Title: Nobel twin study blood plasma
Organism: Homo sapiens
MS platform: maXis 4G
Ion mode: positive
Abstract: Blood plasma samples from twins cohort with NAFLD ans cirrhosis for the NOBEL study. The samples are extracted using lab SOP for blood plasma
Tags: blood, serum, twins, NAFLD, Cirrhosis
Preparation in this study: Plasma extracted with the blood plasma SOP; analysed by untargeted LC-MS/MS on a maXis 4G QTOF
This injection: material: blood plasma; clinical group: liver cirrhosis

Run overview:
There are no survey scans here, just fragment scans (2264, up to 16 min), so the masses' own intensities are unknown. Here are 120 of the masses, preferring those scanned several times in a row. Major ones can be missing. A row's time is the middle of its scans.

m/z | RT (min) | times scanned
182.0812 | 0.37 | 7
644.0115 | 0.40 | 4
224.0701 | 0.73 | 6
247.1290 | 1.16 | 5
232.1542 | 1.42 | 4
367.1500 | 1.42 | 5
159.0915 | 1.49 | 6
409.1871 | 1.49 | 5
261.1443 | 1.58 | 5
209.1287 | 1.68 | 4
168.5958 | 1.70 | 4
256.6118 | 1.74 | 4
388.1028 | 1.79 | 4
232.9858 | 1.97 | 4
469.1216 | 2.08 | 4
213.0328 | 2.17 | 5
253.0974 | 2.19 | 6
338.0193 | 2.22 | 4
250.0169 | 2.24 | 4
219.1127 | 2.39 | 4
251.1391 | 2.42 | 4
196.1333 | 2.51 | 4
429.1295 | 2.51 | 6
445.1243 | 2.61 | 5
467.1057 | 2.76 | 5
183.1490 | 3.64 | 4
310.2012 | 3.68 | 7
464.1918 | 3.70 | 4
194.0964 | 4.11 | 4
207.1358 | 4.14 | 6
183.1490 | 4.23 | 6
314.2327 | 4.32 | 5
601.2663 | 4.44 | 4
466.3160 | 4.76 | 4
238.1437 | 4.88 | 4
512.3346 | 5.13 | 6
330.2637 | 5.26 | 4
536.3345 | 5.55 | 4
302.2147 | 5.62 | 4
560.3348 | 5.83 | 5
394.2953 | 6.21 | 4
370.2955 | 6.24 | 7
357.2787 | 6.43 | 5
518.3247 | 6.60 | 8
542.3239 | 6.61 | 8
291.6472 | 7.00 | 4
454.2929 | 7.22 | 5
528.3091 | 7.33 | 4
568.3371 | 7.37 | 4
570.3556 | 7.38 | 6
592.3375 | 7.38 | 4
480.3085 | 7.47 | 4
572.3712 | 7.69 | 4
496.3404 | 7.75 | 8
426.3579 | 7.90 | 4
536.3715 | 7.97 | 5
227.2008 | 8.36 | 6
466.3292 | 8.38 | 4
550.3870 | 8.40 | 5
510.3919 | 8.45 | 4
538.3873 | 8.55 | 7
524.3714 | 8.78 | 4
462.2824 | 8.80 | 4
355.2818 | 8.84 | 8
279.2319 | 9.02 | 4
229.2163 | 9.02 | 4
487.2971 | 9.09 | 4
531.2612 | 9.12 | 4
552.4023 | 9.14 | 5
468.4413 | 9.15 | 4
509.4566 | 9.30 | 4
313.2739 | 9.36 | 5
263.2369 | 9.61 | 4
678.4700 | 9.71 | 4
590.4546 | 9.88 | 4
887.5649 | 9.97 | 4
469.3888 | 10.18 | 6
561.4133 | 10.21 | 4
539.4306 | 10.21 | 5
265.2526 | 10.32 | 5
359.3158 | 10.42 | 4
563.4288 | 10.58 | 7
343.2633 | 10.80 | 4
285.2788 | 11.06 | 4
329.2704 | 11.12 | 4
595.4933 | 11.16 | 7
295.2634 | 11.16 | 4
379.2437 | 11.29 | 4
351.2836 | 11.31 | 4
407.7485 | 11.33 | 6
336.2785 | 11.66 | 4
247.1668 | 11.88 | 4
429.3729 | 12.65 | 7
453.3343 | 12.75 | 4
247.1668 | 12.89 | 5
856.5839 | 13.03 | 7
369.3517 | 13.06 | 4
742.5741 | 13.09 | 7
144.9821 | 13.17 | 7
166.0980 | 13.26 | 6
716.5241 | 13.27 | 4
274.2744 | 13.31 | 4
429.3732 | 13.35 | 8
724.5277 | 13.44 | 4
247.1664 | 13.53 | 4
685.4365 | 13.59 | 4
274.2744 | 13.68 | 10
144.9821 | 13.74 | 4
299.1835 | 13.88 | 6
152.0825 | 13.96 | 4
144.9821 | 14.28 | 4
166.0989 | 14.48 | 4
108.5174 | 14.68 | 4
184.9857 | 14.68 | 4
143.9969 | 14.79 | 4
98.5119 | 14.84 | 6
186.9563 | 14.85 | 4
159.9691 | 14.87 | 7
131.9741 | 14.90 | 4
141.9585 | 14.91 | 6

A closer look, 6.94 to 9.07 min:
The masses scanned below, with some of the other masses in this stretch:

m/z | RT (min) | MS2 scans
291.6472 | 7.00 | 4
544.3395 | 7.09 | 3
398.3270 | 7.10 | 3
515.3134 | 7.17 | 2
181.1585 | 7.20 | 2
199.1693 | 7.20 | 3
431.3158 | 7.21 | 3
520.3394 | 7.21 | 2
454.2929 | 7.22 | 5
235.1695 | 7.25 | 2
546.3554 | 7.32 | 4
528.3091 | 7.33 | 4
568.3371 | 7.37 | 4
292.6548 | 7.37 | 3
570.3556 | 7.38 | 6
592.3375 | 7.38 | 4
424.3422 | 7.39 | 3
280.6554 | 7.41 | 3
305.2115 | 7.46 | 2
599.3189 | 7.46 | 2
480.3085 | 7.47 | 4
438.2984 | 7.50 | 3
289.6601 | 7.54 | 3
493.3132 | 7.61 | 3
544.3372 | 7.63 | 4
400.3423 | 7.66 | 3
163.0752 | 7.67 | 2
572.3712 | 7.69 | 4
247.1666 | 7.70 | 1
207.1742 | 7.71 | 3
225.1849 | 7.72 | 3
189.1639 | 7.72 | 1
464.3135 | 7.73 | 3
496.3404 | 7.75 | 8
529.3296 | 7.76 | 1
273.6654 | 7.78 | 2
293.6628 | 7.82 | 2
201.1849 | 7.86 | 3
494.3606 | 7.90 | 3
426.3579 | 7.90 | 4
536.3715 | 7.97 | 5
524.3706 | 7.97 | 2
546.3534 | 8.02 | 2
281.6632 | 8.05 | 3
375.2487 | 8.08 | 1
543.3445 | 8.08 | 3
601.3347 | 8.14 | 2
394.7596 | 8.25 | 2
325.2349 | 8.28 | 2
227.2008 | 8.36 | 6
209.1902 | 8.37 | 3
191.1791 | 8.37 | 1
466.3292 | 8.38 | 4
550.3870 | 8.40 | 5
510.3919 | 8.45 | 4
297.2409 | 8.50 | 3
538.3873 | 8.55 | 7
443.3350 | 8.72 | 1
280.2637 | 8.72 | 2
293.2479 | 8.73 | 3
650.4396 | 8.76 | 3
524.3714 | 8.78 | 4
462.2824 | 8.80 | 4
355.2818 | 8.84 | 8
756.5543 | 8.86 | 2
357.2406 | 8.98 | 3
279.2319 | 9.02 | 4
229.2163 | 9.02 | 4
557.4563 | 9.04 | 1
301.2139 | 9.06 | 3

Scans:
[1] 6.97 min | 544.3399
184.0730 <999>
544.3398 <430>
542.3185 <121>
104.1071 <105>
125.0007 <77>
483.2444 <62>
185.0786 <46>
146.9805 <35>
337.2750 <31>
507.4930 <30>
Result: C28H51NO7P+; most likely C28H50NO7P as [M+H]+. No structure assigned. A better scan would help confirm this. Confidence 0.83.
Fragment ions: 544.3398 = C28H51NO7P+ precursor; 184.0730 = C5H15NO4P+; 104.1071 = C5H14NO+

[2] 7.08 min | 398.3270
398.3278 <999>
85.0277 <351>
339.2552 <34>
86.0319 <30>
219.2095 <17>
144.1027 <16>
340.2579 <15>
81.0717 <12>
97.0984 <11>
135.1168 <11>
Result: Ion formula C23H44NO4+; adduct and structure open. A better scan would help confirm this. Confidence 0.97.
Fragment ions: 398.3278 = C23H44NO4+ precursor; 219.2095 = C16H27+; 85.0277 = C4H5O2+

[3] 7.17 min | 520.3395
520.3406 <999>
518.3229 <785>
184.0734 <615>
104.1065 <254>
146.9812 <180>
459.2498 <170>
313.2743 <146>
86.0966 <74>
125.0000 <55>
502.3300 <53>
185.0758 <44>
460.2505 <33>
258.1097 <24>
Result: Ion formula C26H51NO7P+; adduct and structure open.

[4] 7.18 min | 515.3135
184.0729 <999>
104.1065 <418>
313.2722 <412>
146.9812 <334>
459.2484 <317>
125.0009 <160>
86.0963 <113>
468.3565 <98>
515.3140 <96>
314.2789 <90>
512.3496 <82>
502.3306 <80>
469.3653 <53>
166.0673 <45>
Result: Low-mass fragments fit 104.1065 C5H14NO+, 86.0963 C5H12N+.

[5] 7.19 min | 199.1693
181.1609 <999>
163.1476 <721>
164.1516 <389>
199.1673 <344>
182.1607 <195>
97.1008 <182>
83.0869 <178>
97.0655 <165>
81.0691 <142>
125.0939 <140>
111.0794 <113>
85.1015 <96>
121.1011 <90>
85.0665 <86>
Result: Ion formula C12H23O2+; adduct and structure open. A better scan would help confirm this.

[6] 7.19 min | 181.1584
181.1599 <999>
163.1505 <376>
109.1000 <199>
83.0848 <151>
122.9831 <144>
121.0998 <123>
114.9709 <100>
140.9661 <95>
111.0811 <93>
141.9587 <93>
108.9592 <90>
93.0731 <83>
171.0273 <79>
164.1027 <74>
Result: Low-mass fragments fit 83.0848 C6H11+.

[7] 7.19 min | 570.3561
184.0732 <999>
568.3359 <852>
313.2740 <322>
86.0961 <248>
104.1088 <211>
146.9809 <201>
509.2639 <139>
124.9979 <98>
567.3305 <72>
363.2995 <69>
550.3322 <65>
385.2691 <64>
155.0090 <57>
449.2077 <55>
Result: C30H53NO7P+; most likely C30H52NO7P as [M+H]+. No structure assigned. Confidence 0.78.
Fragment ions: 385.2691 = C18H42O6P+; 313.2740 = C19H37O3+; 184.0732 = C5H15NO4P+; 86.0961 = C5H12N+

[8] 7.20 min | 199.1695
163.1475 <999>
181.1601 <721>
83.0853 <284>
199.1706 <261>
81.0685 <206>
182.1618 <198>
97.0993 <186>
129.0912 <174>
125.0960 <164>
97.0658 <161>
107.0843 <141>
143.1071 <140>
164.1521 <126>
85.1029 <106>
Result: [M+H]+ of C12H22O2; a weak lead is gamma-Dodecalactone, CCCCCCCCC1CCC(=O)O1 or something close to it. A better scan would help confirm this. Confidence 0.68.
Fragment ions: 199.1706 = C12H23O2+ precursor; 163.1475 = C12H19+ loss of 2 H2O; 143.1071 = C8H15O2+ loss of C4H8; 129.0912 = C7H13O2+ loss of C5H10; 125.0960 = C8H13O+ loss of C4H10O; 83.0853 = C6H11+

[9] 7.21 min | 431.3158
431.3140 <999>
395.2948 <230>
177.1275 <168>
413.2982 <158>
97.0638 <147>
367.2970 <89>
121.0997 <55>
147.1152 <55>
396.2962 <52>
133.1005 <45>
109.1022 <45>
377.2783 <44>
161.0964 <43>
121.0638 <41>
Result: Ion formula C27H43O4+; adduct and structure open. A better scan would help confirm this.

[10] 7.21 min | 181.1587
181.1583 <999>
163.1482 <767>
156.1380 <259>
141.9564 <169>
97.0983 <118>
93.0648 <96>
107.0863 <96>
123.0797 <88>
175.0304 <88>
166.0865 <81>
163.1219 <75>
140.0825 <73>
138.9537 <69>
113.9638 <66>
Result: Appears at about the same time as scan 8, and together they fit one molecule, C12H22O2, as [M+H]+ there and [M+H-H2O]+ here. That would make the ion C12H21O+.
Fragment ions: 181.1583 = C12H21O+ precursor; 163.1482 = C12H19+ loss of H2O; 123.0797 = C8H11O+ loss of C4H10; 107.0863 = C8H11+ loss of C4H10O

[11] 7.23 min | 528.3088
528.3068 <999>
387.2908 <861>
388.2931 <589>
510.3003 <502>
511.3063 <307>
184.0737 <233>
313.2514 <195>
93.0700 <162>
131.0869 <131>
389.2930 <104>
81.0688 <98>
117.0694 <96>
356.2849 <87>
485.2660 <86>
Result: Ion formula probably C27H47NO7P+.

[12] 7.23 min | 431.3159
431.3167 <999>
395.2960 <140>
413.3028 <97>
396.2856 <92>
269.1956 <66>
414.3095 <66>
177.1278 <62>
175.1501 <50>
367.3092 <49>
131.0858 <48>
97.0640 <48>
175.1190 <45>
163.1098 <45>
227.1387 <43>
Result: Ion formula probably C27H43O4+.

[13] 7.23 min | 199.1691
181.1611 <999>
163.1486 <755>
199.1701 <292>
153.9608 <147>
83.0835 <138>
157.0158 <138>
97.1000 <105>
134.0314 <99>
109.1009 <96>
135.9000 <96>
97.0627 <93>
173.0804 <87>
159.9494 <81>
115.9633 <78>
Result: C12H23O2+; most likely C12H22O2 as [M+H]+. No structure assigned.

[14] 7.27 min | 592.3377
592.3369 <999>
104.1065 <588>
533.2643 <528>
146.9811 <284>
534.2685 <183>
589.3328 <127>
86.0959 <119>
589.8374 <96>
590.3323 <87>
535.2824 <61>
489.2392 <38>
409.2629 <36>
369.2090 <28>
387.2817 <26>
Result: Elutes with scan 7, and the two masses fit one molecule, C30H52NO7P, as [M+H]+ there and [M+Na]+ here. Probably LPC 22:5, C30H52NO7P, as [M+Na]+. Confidence 0.82.
Fragment ions: 592.3369 = C30H52NNaO7P+ precursor; 533.2643 = C27H43NaO7P+ loss of C3H9N; 146.9811 = C2H5NaO4P+; 104.1065 = C5H14NO+; 86.0959 = C5H12N+

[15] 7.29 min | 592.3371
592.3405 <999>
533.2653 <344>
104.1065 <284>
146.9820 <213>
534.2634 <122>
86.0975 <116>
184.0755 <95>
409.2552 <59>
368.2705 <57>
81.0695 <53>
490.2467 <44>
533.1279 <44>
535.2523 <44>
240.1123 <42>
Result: Comes out with scan 7, and together they fit one molecule, C30H52NO7P, as [M+H]+ there and [M+Na]+ here. Going by this scan only: Low-mass fragments fit 104.1065 C5H14NO+, 81.0695 C6H9+.

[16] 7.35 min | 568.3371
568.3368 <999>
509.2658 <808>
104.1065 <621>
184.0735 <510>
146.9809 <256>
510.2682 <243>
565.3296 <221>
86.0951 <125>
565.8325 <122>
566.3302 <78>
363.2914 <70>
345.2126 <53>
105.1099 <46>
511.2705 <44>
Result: Ion formula probably C28H52NNaO7P+. A better scan would help confirm this.

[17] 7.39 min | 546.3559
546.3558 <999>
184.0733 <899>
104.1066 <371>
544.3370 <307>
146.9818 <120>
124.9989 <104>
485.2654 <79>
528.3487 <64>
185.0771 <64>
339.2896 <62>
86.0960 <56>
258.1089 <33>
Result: Probably LPC 20:3, C28H52NO7P, as [M+H]+. Confidence 0.72.
Fragment ions: 546.3558 = C28H53NO7P+ precursor; 339.2896 = C21H39O3+; 184.0733 = C5H15NO4P+; 124.9989 = C2H6O4P+; 104.1066 = C5H14NO+; 86.0960 = C5H12N+

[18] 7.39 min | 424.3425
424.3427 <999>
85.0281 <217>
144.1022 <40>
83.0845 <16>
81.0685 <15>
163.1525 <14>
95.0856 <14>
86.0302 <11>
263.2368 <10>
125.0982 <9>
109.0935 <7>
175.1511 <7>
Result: Ion formula C25H46NO4+; adduct and structure open. A better scan would help confirm this. Confidence 0.97.
Fragment ions: 424.3427 = C25H46NO4+ precursor; 263.2368 = C18H31O+; 144.1022 = C7H14NO2+; 95.0856 = C7H11+; 85.0281 = C4H5O2+; 83.0845 = C6H11+

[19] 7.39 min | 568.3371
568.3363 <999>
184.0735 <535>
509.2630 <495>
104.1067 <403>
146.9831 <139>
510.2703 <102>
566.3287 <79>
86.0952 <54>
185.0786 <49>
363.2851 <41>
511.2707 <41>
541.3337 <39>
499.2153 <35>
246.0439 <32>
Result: Appears at about the same time as scan 17, and the two masses fit one molecule, C28H52NO7P, as [M+H]+ there and [M+Na]+ here. So this ion is probably C28H52NNaO7P+.
Fragment ions: 568.3363 = C28H52NNaO7P+ precursor; 510.2703 = C25H44NaO7P+•; 509.2630 = C25H43NaO7P+ loss of C3H9N; 363.2851 = C21H40NaO3+; 146.9831 = C4H4O4P+; 104.1067 = C5H14NO+

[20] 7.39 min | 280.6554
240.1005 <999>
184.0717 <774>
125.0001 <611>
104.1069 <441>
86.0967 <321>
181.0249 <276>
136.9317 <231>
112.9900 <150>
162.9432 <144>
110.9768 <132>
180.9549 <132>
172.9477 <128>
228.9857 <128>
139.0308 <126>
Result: Likely inorganic or metal-containing ion. A better scan would help confirm this. Confidence 0.78.

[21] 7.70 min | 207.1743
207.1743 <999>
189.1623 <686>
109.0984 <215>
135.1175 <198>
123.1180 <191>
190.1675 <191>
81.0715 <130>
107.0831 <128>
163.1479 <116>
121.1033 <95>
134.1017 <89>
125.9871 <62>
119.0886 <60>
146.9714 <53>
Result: Ion formula C14H23O+; adduct and structure open. A better scan would help confirm this.

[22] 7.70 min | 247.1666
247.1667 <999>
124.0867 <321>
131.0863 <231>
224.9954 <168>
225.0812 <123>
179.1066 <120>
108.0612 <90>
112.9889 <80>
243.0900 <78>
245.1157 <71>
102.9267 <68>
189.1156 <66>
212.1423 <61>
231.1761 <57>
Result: Ion formula C14H24NaO2+; adduct and structure open. Another ion of the same compound would help confirm this.

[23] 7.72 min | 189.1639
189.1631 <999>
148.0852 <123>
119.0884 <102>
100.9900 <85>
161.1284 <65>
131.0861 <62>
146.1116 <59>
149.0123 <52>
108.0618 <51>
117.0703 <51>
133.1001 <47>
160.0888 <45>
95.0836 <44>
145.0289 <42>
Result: Ion formula C14H21+; adduct and structure open. May be an in-source fragment.

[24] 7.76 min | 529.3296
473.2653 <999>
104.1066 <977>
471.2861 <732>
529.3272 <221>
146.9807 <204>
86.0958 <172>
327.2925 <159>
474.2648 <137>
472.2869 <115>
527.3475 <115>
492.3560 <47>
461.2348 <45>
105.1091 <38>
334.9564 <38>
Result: Precursor loses C4H8 to 473.2653. Low-mass fragments fit 104.1066 C5H14NO+, 86.0958 C5H12N+.

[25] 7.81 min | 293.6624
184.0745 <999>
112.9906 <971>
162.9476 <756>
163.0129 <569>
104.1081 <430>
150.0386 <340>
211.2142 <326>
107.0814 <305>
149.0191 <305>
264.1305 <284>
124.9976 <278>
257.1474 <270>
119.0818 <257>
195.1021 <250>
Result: No annotation.

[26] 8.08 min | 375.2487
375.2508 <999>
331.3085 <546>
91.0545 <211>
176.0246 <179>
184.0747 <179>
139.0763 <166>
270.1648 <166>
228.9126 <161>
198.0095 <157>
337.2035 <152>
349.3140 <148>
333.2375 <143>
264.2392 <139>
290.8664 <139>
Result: Precursor loses C2H2O to 333.2375. Low-mass fragments fit 91.0545 C7H7+.

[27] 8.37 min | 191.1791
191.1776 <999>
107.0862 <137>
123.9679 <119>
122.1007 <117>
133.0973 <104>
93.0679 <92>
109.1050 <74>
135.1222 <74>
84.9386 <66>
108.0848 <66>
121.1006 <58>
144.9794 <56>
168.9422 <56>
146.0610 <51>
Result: Ion formula C14H23+; adduct and structure open. May be an in-source fragment.

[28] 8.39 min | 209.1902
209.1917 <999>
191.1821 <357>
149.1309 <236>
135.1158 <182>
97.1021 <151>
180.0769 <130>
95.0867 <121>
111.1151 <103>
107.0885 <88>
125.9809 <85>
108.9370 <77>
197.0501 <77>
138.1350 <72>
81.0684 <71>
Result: Unknown.

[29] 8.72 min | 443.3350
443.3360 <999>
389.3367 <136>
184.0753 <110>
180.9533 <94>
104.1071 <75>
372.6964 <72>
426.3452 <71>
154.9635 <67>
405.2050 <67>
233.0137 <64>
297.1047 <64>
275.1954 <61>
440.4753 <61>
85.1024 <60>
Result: Low-mass fragments fit 104.1071 C5H14NO+.

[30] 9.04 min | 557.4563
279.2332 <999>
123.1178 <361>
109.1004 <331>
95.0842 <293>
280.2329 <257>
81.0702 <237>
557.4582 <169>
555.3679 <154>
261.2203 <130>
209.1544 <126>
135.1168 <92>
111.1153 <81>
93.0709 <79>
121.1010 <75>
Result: Ion formula probably C36H61O4+. Another ion of the same compound would help confirm this.

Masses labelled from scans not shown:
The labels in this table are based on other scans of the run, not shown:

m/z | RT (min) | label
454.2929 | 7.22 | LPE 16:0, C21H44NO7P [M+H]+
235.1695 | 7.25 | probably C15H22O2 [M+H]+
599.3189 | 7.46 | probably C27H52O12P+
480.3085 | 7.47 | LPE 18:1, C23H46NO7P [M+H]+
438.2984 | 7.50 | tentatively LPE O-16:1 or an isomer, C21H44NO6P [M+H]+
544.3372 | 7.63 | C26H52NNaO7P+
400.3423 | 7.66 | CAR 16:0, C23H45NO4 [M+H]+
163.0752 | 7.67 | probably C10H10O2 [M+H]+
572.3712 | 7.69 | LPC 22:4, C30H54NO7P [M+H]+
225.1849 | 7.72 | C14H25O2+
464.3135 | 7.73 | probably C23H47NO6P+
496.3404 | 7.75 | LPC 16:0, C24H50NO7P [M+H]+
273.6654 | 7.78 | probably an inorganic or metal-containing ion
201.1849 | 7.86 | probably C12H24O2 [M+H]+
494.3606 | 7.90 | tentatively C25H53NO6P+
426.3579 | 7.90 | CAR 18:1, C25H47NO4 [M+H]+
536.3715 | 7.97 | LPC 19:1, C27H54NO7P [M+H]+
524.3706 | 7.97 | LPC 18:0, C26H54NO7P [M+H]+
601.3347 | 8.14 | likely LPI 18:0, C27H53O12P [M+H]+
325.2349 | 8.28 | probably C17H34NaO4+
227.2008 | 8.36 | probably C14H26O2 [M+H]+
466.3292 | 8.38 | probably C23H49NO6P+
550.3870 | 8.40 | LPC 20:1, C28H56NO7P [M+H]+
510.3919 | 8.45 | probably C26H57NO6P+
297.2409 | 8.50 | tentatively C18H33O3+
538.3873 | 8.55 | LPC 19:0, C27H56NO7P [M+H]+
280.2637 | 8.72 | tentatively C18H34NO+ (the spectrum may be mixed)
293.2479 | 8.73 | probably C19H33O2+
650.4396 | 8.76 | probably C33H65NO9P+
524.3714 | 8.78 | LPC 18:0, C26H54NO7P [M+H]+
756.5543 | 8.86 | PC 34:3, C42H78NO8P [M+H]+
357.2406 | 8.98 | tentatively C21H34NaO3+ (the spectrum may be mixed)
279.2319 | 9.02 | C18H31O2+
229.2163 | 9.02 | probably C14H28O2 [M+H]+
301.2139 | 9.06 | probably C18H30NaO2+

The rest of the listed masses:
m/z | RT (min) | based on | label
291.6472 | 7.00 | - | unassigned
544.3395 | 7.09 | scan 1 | probably C28H50NO7P [M+H]+
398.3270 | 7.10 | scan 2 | probably C23H44NO4+
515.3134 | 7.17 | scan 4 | unassigned
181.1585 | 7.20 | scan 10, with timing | probably [M+H-H2O]+ of the molecule that gives 199.1693 (tentatively gamma-Dodecalactone or an isomer)
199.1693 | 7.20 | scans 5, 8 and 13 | tentatively gamma-Dodecalactone or an isomer, C12H22O2 [M+H]+
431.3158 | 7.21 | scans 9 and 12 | probably C27H43O4+
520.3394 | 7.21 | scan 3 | probably C26H51NO7P+
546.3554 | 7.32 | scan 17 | likely LPC 20:3, C28H52NO7P [M+H]+
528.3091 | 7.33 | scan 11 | tentatively C27H47NO7P+
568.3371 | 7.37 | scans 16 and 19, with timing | probably [M+Na]+ of the molecule that gives 546.3554 (likely LPC 20:3)
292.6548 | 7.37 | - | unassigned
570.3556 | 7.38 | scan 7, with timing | probably [M+H]+ of the molecule that gives 592.3375 (likely LPC 22:5)
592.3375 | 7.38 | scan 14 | likely LPC 22:5, C30H52NO7P [M+Na]+
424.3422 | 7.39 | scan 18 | probably C25H46NO4+
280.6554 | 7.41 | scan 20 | probably an inorganic or metal-containing ion
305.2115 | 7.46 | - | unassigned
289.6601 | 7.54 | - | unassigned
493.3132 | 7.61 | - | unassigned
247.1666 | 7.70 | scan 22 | probably C14H24NaO2+
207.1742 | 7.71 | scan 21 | probably C14H23O+
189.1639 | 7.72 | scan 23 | probably C14H21+
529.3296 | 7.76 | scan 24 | unassigned
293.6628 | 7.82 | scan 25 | unassigned
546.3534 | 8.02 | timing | probably [M+Na]+ of the molecule that gives 524.3706 (LPC 18:0)
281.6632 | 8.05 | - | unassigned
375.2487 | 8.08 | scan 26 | unassigned
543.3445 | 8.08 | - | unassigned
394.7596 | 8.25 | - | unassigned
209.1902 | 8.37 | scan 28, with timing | probably [M+H-H2O]+ of the molecule that gives 227.2008 (C14H26O2)
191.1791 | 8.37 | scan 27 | probably C14H23+
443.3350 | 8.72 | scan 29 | unassigned
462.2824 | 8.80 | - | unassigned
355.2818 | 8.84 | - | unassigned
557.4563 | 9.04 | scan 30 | tentatively C36H61O4+

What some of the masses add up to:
- At 7.20 min, 2 masses probably come from one molecule, tentatively gamma-Dodecalactone or an isomer (C12H22O2): 199.1693 [M+H]+ and 181.1585 [M+H-H2O]+.
- At 7.32 min, 2 masses probably come from one molecule, likely LPC 20:3 (C28H52NO7P): 546.3554 [M+H]+ and 568.3371 [M+Na]+.
- At 7.38 min, 2 masses probably come from one molecule, likely LPC 22:5 (C30H52NO7P): 592.3375 [M+Na]+ and 570.3556 [M+H]+.
- At 7.97 min, 2 masses probably come from one molecule, LPC 18:0 (C26H54NO7P): 524.3706 [M+H]+ and 546.3534 [M+Na]+.
- At 8.36 min, 2 masses probably come from one molecule, C14H26O2: 227.2008 [M+H]+ and 209.1902 [M+H-H2O]+.